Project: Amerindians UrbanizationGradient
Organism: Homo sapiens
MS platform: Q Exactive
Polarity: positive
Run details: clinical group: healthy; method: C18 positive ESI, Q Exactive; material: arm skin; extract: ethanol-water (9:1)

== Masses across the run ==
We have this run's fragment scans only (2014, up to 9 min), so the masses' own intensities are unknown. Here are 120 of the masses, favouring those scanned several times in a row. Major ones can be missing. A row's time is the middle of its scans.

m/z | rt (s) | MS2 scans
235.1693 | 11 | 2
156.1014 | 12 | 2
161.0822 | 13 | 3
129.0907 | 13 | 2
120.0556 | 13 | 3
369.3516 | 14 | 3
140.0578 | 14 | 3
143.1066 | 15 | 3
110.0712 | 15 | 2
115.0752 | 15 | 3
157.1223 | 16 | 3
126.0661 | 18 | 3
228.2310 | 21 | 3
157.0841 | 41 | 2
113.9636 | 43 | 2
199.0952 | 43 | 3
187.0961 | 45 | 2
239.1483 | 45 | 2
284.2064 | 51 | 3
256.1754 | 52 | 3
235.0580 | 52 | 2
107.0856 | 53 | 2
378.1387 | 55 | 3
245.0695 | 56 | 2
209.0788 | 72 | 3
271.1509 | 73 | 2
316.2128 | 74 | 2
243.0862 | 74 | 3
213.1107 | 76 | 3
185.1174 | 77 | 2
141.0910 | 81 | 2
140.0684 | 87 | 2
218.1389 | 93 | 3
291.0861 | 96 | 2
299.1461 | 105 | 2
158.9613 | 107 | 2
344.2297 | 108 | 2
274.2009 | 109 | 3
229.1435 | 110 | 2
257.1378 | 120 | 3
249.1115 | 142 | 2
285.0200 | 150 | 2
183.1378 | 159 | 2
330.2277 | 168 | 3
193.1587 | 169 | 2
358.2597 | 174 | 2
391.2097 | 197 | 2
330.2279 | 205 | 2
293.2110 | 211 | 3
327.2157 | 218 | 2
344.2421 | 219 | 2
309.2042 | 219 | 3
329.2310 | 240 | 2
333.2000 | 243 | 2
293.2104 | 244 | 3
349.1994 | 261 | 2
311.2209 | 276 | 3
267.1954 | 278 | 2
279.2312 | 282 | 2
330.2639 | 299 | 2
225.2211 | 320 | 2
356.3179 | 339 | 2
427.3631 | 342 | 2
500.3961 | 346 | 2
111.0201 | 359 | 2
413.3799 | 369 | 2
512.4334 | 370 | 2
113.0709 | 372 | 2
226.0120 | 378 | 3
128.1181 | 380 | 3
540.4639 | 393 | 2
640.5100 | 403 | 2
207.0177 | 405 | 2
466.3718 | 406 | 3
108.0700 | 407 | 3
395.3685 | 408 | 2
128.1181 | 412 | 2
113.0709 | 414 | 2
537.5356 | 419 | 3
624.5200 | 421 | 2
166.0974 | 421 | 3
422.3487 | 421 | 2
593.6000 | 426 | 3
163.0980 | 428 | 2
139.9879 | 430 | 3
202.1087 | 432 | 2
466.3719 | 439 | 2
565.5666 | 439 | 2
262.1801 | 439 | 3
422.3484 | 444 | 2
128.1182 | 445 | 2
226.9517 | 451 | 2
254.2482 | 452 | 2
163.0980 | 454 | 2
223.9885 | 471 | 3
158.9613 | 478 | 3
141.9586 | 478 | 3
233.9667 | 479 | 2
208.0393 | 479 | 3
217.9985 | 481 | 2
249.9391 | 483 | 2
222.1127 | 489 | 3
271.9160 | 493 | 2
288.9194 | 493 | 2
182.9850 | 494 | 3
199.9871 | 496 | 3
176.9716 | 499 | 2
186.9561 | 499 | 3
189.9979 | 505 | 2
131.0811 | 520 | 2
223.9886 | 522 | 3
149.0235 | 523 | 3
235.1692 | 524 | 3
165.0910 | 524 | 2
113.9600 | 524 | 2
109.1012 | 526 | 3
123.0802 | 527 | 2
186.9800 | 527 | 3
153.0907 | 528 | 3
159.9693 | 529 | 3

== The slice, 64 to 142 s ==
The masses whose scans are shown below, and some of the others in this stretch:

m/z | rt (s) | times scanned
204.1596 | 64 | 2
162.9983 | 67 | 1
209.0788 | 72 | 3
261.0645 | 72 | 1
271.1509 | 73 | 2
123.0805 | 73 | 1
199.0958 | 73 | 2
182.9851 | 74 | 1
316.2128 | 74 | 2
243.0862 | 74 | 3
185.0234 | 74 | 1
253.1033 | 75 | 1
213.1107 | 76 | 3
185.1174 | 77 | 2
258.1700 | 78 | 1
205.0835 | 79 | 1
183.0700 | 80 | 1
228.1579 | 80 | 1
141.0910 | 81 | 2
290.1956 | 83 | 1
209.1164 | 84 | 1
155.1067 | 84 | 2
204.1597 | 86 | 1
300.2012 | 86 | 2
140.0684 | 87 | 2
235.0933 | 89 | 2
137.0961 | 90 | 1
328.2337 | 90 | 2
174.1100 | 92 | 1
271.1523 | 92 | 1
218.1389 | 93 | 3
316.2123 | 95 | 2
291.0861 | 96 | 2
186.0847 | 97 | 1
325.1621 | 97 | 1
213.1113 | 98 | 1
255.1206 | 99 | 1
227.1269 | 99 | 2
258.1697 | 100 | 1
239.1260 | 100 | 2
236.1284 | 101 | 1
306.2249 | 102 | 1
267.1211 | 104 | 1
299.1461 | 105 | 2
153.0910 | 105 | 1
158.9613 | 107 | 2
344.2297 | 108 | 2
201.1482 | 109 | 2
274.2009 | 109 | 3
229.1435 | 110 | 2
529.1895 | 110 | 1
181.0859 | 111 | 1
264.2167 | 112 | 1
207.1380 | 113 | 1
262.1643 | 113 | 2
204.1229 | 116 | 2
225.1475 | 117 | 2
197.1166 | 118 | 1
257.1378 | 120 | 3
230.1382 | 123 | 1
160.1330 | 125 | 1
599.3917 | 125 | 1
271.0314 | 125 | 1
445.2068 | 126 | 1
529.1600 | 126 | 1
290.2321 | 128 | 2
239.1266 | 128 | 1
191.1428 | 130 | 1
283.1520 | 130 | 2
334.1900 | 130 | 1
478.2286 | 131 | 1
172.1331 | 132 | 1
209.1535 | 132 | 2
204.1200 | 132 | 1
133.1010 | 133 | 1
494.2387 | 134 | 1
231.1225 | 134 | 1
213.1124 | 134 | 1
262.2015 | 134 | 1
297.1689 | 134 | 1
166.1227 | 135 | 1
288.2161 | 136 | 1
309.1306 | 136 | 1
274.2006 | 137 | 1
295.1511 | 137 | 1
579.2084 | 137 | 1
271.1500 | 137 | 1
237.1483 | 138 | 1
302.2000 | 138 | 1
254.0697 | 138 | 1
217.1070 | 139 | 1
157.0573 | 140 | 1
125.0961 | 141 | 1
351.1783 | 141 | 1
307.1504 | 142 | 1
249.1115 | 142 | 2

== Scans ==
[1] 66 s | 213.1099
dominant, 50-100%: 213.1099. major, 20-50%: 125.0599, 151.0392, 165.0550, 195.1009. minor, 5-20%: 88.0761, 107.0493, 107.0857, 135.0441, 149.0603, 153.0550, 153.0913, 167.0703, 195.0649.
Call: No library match. No confident formula. Fragments with one fitting formula: 153.0550 C8H9O3+, 88.0761 C4H10NO+.

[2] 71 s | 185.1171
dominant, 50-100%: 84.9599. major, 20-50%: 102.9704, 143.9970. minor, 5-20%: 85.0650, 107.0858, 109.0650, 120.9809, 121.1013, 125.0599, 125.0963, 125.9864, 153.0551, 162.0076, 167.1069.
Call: Ion C10H17O3+, likely [M+H]+ of C10H16O3; structure open. Much of the strong signal is not assigned to this ion.

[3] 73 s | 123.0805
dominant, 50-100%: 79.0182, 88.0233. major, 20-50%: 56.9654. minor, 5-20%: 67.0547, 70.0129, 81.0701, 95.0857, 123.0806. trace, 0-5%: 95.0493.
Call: Ion C8H11O+, likely [M+H]+ of C8H10O; structure open.

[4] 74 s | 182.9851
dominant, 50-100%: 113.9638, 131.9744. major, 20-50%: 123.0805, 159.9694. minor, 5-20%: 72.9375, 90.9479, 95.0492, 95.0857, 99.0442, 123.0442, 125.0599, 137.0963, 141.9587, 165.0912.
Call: Probably not a sample metabolite as such: iron adduct ion, FeC5H7N2O2+. A better scan would help confirm this.

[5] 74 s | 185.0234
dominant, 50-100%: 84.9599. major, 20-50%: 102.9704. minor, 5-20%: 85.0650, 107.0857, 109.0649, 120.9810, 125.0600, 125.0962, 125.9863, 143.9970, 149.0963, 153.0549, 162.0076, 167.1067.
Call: Probably not a sample metabolite as such: calcium adduct ion, CaC6H8N3Na+.

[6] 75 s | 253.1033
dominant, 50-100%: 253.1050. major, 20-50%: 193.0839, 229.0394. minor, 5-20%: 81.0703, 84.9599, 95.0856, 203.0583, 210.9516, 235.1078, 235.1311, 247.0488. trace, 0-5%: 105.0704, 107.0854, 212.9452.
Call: The ion is C11H18NaO5+. A better scan would help confirm this.

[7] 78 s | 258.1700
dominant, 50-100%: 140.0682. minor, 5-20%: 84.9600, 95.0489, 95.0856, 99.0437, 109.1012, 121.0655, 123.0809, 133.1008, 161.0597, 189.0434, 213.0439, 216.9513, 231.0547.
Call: Tentative composition C13H24NO4+. A better scan would help confirm this.

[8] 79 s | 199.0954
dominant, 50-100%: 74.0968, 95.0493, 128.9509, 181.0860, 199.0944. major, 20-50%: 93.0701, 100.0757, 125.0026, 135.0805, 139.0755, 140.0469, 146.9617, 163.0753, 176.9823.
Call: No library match. No confident formula. Neutral losses: H2O to 181.0860, 2 H2O to 163.0753, C2H4O2 to 139.0755, CH2O2 + H2O to 135.0805. Fragments with one fitting formula: 95.0493 C6H7O+, 93.0701 C7H9+.

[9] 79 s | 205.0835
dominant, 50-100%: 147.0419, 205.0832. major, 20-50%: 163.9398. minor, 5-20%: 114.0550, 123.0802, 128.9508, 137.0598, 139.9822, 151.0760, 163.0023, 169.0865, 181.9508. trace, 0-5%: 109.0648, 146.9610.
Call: Tentative composition C10H14NaO3+.
Peaks:
109.0648 C7H9O+
137.0598 C8H9O2+
147.0419 C7H8NaO2+
151.0760 C9H11O2+
169.0865 C9H13O3+
205.0832 precursor

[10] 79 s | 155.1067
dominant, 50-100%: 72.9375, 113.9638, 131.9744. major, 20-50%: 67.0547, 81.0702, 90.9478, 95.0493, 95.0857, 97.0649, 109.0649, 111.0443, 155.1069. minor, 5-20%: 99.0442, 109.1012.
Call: Ion C9H15O2+, likely [M+H]+ of C9H14O2; structure open.
Peaks:
67.0547 C5H7+
81.0702 C6H9+
95.0493 C6H7O+
95.0857 C7H11+
97.0649 C6H9O+
99.0442 C5H7O2+
109.0649 C7H9O+
109.1012 C8H13+
111.0443 C6H7O2+
155.1069 precursor

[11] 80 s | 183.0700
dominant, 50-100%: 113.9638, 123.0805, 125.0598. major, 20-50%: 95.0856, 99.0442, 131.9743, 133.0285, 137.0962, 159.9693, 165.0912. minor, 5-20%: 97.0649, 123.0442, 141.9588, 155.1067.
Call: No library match. No confident formula. Fragments with one fitting formula: 95.0856 C7H11+.

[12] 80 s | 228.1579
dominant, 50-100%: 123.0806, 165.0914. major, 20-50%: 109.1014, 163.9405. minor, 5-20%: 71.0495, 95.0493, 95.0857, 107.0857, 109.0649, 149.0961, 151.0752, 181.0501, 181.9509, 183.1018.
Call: Ion C12H22NO3+, likely [M+NH4]+ of C12H18O3; structure open.
Peaks:
71.0495 C4H7O+
95.0493 C6H7O+
95.0857 C7H11+
107.0857 C8H11+
109.0649 C7H9O+
109.1014 C8H13+
149.0961 C10H13O+
151.0752 C9H11O2+
165.0914 C10H13O2+
183.1018 C10H15O3+

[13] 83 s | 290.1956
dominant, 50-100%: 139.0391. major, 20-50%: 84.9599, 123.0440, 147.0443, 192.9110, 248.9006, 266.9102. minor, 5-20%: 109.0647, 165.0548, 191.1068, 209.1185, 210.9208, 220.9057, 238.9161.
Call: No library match. No confident formula.

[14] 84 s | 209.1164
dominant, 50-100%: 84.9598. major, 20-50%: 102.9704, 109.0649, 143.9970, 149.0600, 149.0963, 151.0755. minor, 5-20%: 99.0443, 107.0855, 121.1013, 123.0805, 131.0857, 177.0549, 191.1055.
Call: Tentative composition C12H17O3+.
Peaks:
99.0443 C5H7O2+
107.0855 C8H11+
109.0649 C7H9O+
131.0857 C10H11+
149.0600 C9H9O2+
149.0963 C10H13O+
151.0755 C9H11O2+

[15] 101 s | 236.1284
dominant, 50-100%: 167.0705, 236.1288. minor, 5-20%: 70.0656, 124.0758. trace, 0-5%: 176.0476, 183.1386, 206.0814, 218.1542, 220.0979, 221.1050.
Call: The ion is C13H18NO3+.
Peaks:
70.0656 C4H8N+
124.0758 C7H10NO+
167.0705 C9H11O3+
206.0814 C11H12NO3+
220.0979 C12H14NO3+
236.1288 precursor

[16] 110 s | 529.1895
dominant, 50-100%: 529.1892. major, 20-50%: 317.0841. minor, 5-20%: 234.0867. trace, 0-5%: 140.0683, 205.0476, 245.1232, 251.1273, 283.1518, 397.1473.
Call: Ion C22H34NaO13+, likely [M+Na]+ of C22H34O13; structure open.
Peaks:
205.0476 C9H10NaO4+
234.0867 C11H15NaO4+•
251.1273 C14H19O4+
283.1518 C13H24NaO5+
317.0841 C11H18NaO9+
397.1473 C17H26NaO9+
529.1892 precursor

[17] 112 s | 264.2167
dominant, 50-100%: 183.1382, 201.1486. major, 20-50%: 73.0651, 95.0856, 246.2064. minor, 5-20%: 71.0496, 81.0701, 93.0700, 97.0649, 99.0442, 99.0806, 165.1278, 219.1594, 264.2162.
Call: The ion is C13H30NO4+.
Peaks:
71.0496 C4H7O+
73.0651 C4H9O+
81.0701 C6H9+
93.0700 C7H9+
95.0856 C7H11+
97.0649 C6H9O+
99.0442 C5H7O2+
99.0806 C6H11O+
165.1278 C11H17O+
183.1382 C11H19O2+
201.1486 C11H21O3+
219.1594 C11H23O4+
246.2064 C13H28NO3+
264.2162 precursor

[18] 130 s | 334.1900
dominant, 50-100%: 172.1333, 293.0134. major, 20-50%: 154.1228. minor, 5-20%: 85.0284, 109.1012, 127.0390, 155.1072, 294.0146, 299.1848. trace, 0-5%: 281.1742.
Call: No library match. No confident formula. Fragments with one fitting formula: 155.1072 C9H15O2+, 109.1012 C8H13+, 85.0284 C4H5O2+.

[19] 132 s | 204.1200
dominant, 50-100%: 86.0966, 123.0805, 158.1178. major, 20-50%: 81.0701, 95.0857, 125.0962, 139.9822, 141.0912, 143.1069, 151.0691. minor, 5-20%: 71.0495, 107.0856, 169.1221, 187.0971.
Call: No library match. No confident formula. Fragments with one fitting formula: 143.1069 C8H15O2+.

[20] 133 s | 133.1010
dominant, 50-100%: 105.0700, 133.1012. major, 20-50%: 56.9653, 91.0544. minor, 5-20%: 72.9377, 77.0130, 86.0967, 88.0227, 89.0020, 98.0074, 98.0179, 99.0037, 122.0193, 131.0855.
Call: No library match. No confident formula. Neutral losses: C2H4 to 105.0700, C3H6 to 91.0544. Fragments with one fitting formula: 131.0855 C10H11+, 105.0700 C8H9+, 91.0544 C7H7+.

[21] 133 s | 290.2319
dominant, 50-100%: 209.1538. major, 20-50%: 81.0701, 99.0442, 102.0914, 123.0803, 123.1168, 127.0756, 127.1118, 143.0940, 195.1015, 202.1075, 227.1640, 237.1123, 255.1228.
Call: Tentative composition C15H32NO4+.
Peaks:
81.0701 C6H9+
99.0442 C5H7O2+
123.1168 C9H15+
127.0756 C7H11O2+
127.1118 C8H15O+
209.1538 C13H21O2+
227.1640 C13H23O3+

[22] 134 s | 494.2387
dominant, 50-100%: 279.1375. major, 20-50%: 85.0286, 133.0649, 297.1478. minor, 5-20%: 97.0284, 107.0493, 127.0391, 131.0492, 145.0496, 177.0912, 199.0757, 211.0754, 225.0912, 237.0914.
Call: Ion C25H36NO9+, likely [M+NH4]+ of C25H32O9; structure open.
Ranked candidates for C25H32O9 [M+NH4]+:
OCC1OC(Oc2ccc3cc2Oc2ccc(cc2)CCC(O)CC(O)CC3)C(O)C(O)C1O (in silico) (0.10)
other (0.90)
Peaks:
85.0286 C4H5O2+
97.0284 C5H5O2+
107.0493 C7H7O+
127.0391 C6H7O3+
131.0492 C9H7O+
133.0649 C9H9O+
145.0496 C6H9O4+
177.0912 C11H13O2+
199.0757 C13H11O2+
211.0754 C14H11O2+
225.0912 C15H13O2+
237.0914 C16H13O2+
297.1478 C19H21O3+

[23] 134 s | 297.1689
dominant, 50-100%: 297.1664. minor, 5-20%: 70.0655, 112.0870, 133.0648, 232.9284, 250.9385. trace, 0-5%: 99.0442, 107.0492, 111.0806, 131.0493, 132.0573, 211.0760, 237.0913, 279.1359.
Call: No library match. No confident formula. Fragments with one fitting formula: 70.0655 C4H8N+.

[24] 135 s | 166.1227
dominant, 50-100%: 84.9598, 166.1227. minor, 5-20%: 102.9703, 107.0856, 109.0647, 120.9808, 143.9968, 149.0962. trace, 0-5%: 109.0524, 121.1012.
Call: The ion is C10H16NO+. Much of the strong signal is not assigned to this ion.

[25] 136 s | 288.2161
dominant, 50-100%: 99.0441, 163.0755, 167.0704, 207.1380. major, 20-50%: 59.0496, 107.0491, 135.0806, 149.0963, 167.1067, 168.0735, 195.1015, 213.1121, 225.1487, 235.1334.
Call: Ion C15H30NO4+, likely [M+NH4]+ of C15H26O4; structure open. A better scan would help confirm this.
Peaks:
59.0496 C3H7O+
99.0441 C5H7O2+
107.0491 C7H7O+
135.0806 C9H11O+
149.0963 C10H13O+
207.1380 C13H19O2+
225.1487 C13H21O3+

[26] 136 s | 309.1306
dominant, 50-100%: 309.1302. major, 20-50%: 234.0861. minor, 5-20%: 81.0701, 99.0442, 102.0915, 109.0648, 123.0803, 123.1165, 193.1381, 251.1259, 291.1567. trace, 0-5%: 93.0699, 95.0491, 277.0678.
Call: Ion C14H22NaO6+, likely [M+Na]+ of C14H22O6; structure open.
Peaks:
81.0701 C6H9+
93.0699 C7H9+
95.0491 C6H7O+
99.0442 C5H7O2+
109.0648 C7H9O+
123.1165 C9H15+
234.0861 C11H15NaO4+•
251.1259 C12H20NaO4+
309.1302 precursor

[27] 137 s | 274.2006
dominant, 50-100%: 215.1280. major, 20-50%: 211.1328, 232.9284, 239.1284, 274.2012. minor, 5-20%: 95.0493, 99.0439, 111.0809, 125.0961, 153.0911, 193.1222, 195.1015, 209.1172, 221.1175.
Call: Ion C14H28NO4+, likely [M]+ of C14H28NO4; structure open.
Ranked candidates for C14H28NO4 [M]+:
2-(8-carboxyoctanoyloxy)ethyl-trimethylazanium, C[N+](C)(C)CCOC(=O)CCCCCCCC(=O)O (in silico) (0.11)
other (0.89)
Peaks:
95.0493 C6H7O+
99.0439 C5H7O2+
111.0809 C7H11O+
193.1222 C12H17O2+
211.1328 C12H19O3+
215.1280 C11H19O4+
274.2012 precursor

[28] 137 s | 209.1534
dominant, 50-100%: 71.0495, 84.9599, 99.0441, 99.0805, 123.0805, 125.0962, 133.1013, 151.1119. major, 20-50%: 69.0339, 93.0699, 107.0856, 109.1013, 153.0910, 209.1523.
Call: Ion C13H21O2+, likely [M+H]+ of C13H20O2; structure open.
Ranked candidates for C13H20O2 [M+H]+:
CC(=O)C=CC12OC1(C)CCCC2(C)C (0.09)
3,5,5-trimethyl-4-(3-oxobutyl)cyclohex-2-en-1-one, CC(=O)CCC1C(C)=CC(=O)CC1(C)C (0.09)
other (0.82)
Peaks:
69.0339 C4H5O+
71.0495 C4H7O+
93.0699 C7H9+
99.0441 C5H7O2+
99.0805 C6H11O+
107.0856 C8H11+
109.1013 C8H13+
151.1119 C10H15O+
153.0910 C9H13O2+
209.1523 precursor

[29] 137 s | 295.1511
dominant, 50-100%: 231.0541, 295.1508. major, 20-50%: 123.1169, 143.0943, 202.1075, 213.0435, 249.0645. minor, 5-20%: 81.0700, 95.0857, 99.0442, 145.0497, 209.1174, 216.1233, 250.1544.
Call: Tentative composition C14H24NaO5+. A better scan would help confirm this. Much of the strong signal is not assigned to this ion.

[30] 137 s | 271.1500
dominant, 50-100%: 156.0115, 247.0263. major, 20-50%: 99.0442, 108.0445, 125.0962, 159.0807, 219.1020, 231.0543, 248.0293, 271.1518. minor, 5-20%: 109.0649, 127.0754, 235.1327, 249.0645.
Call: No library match. No confident formula.

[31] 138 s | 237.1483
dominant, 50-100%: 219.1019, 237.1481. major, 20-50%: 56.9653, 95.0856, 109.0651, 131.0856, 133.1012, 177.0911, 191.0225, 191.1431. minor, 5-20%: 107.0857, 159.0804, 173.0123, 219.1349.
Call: The ion is C14H21O3+.
Peaks:
95.0856 C7H11+
107.0857 C8H11+
109.0651 C7H9O+
131.0856 C10H11+
159.0804 C11H11O+
177.0911 C11H13O2+
191.1431 C13H19O+
237.1481 precursor

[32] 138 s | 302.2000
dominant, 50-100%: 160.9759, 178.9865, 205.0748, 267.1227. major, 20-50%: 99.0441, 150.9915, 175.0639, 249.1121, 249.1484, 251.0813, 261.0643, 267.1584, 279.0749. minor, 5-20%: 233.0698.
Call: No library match. No confident formula.

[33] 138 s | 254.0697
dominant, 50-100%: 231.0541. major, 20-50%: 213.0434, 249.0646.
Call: Reads as metal adduct ion.

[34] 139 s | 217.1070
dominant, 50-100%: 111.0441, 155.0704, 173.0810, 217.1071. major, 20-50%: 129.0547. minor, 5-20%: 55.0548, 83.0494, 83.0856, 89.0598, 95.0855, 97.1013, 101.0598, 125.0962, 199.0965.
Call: [M+H]+ of C10H16O5; best candidate, uncertain: Lactone G (AA-DEG), O=C1CCCCC(=O)OCCOCCO1.
Ranked candidates for C10H16O5 [M+H]+:
Lactone G (AA-DEG), O=C1CCCCC(=O)OCCOCCO1 (0.61)
other (0.39)
Peaks:
55.0548 C4H7+
83.0494 C5H7O+
83.0856 C6H11+
89.0598 C4H9O2+
95.0855 C7H11+
97.1013 C7H13+
101.0598 C5H9O2+
111.0441 C6H7O2+
129.0547 C6H9O3+
155.0704 C8H11O3+
173.0810 C8H13O4+
199.0965 C10H15O4+
217.1071 precursor

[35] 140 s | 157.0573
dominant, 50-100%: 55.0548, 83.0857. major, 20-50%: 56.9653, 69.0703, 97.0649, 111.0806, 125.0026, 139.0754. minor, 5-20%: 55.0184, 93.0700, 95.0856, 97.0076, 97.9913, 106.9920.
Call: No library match. No confident formula. Fragments with one fitting formula: 95.0856 C7H11+, 93.0700 C7H9+, 83.0857 C6H11+.

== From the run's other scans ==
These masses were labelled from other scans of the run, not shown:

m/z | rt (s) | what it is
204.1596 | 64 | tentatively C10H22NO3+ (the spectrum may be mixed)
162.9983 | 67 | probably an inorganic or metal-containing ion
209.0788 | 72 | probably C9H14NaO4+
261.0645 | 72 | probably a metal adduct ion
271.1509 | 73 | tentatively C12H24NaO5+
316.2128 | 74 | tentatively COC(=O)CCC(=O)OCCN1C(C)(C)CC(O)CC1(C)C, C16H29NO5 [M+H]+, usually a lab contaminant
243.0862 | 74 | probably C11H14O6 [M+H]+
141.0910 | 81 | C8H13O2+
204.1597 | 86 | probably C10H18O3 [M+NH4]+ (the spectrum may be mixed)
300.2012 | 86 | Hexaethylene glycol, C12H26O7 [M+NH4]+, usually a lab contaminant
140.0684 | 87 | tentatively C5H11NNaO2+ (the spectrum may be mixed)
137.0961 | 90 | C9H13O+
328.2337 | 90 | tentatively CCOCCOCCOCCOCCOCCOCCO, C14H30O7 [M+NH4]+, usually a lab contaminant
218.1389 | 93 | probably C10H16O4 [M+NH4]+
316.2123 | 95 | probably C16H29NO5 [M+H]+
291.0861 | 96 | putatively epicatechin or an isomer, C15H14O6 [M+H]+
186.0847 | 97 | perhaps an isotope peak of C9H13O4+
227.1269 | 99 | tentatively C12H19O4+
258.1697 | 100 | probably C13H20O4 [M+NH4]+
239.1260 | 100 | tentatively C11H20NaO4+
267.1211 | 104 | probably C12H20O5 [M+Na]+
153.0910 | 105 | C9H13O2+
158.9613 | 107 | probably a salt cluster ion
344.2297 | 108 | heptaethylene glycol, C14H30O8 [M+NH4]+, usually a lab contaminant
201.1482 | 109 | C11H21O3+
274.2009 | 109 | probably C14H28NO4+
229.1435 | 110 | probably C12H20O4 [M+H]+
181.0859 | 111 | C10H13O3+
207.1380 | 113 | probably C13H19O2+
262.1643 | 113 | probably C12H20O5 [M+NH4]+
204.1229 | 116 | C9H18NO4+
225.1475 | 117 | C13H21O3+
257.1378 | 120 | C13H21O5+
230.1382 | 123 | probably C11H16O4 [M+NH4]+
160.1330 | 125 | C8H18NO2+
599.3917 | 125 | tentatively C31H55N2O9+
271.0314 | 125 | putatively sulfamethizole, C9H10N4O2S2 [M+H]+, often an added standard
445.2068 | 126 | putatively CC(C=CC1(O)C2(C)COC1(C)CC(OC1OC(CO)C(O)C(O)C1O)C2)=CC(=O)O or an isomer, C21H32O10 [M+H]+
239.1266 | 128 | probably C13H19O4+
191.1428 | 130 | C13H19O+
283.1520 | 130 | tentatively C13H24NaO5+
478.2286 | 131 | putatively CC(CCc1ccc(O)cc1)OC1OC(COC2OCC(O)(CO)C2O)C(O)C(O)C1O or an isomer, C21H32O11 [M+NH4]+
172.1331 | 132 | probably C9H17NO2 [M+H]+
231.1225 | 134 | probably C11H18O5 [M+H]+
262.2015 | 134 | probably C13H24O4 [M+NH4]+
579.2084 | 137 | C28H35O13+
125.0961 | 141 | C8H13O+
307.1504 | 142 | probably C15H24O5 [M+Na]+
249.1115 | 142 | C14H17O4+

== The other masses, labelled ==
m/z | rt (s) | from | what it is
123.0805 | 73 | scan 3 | probably C8H10O [M+H]+
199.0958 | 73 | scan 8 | no label
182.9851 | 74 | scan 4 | probably an iron adduct ion
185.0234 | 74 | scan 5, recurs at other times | probably a calcium adduct ion (perhaps background, or a peak's tail)
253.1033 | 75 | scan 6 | probably C11H18NaO5+
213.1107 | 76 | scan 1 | no label
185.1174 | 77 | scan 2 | probably C10H16O3 [M+H]+ (the spectrum may be mixed)
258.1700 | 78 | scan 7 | tentatively C13H24NO4+
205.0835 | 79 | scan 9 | tentatively C10H14NaO3+
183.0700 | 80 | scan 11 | no label
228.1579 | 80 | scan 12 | probably C12H18O3 [M+NH4]+
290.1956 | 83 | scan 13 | no label
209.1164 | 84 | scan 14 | tentatively C12H17O3+
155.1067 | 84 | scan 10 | probably C9H14O2 [M+H]+
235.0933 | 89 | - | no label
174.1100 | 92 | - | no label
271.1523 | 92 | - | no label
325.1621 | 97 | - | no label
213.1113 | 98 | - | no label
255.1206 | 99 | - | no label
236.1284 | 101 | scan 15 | C13H18NO3+
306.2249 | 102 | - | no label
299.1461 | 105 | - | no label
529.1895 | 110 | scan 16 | probably C22H34O13 [M+Na]+
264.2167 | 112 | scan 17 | C13H30NO4+
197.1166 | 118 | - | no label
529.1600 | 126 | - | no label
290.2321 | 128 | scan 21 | tentatively C15H32NO4+
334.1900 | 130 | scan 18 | no label
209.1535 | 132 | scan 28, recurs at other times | probably C13H20O2 [M+H]+ (perhaps background, or a peak's tail)
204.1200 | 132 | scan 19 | no label
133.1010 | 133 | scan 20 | no label
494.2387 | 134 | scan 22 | probably C25H32O9 [M+NH4]+
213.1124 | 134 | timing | probably [M+H-H2O]+ of the molecule that gives 231.1225 (C11H18O5)
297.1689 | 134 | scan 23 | no label
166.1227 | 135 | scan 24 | probably C10H16NO+ (the spectrum may be mixed)
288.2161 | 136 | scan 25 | probably C15H26O4 [M+NH4]+
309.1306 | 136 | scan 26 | probably C14H22O6 [M+Na]+
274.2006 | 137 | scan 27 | probably C14H28NO4 [M]+
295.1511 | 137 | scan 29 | tentatively C14H24NaO5+ (the spectrum may be mixed)
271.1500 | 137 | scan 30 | no label
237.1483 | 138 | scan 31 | C14H21O3+
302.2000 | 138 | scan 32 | no label
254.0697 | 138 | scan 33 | probably a metal adduct ion
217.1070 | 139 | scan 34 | tentatively Lactone G (AA-DEG), C10H16O5 [M+H]+, usually a lab contaminant
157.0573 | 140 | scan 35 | no label
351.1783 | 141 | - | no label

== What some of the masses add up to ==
- At 134 s, 2 masses probably come from one molecule, C11H18O5: 231.1225 [M+H]+ and 213.1124 [M+H-H2O]+.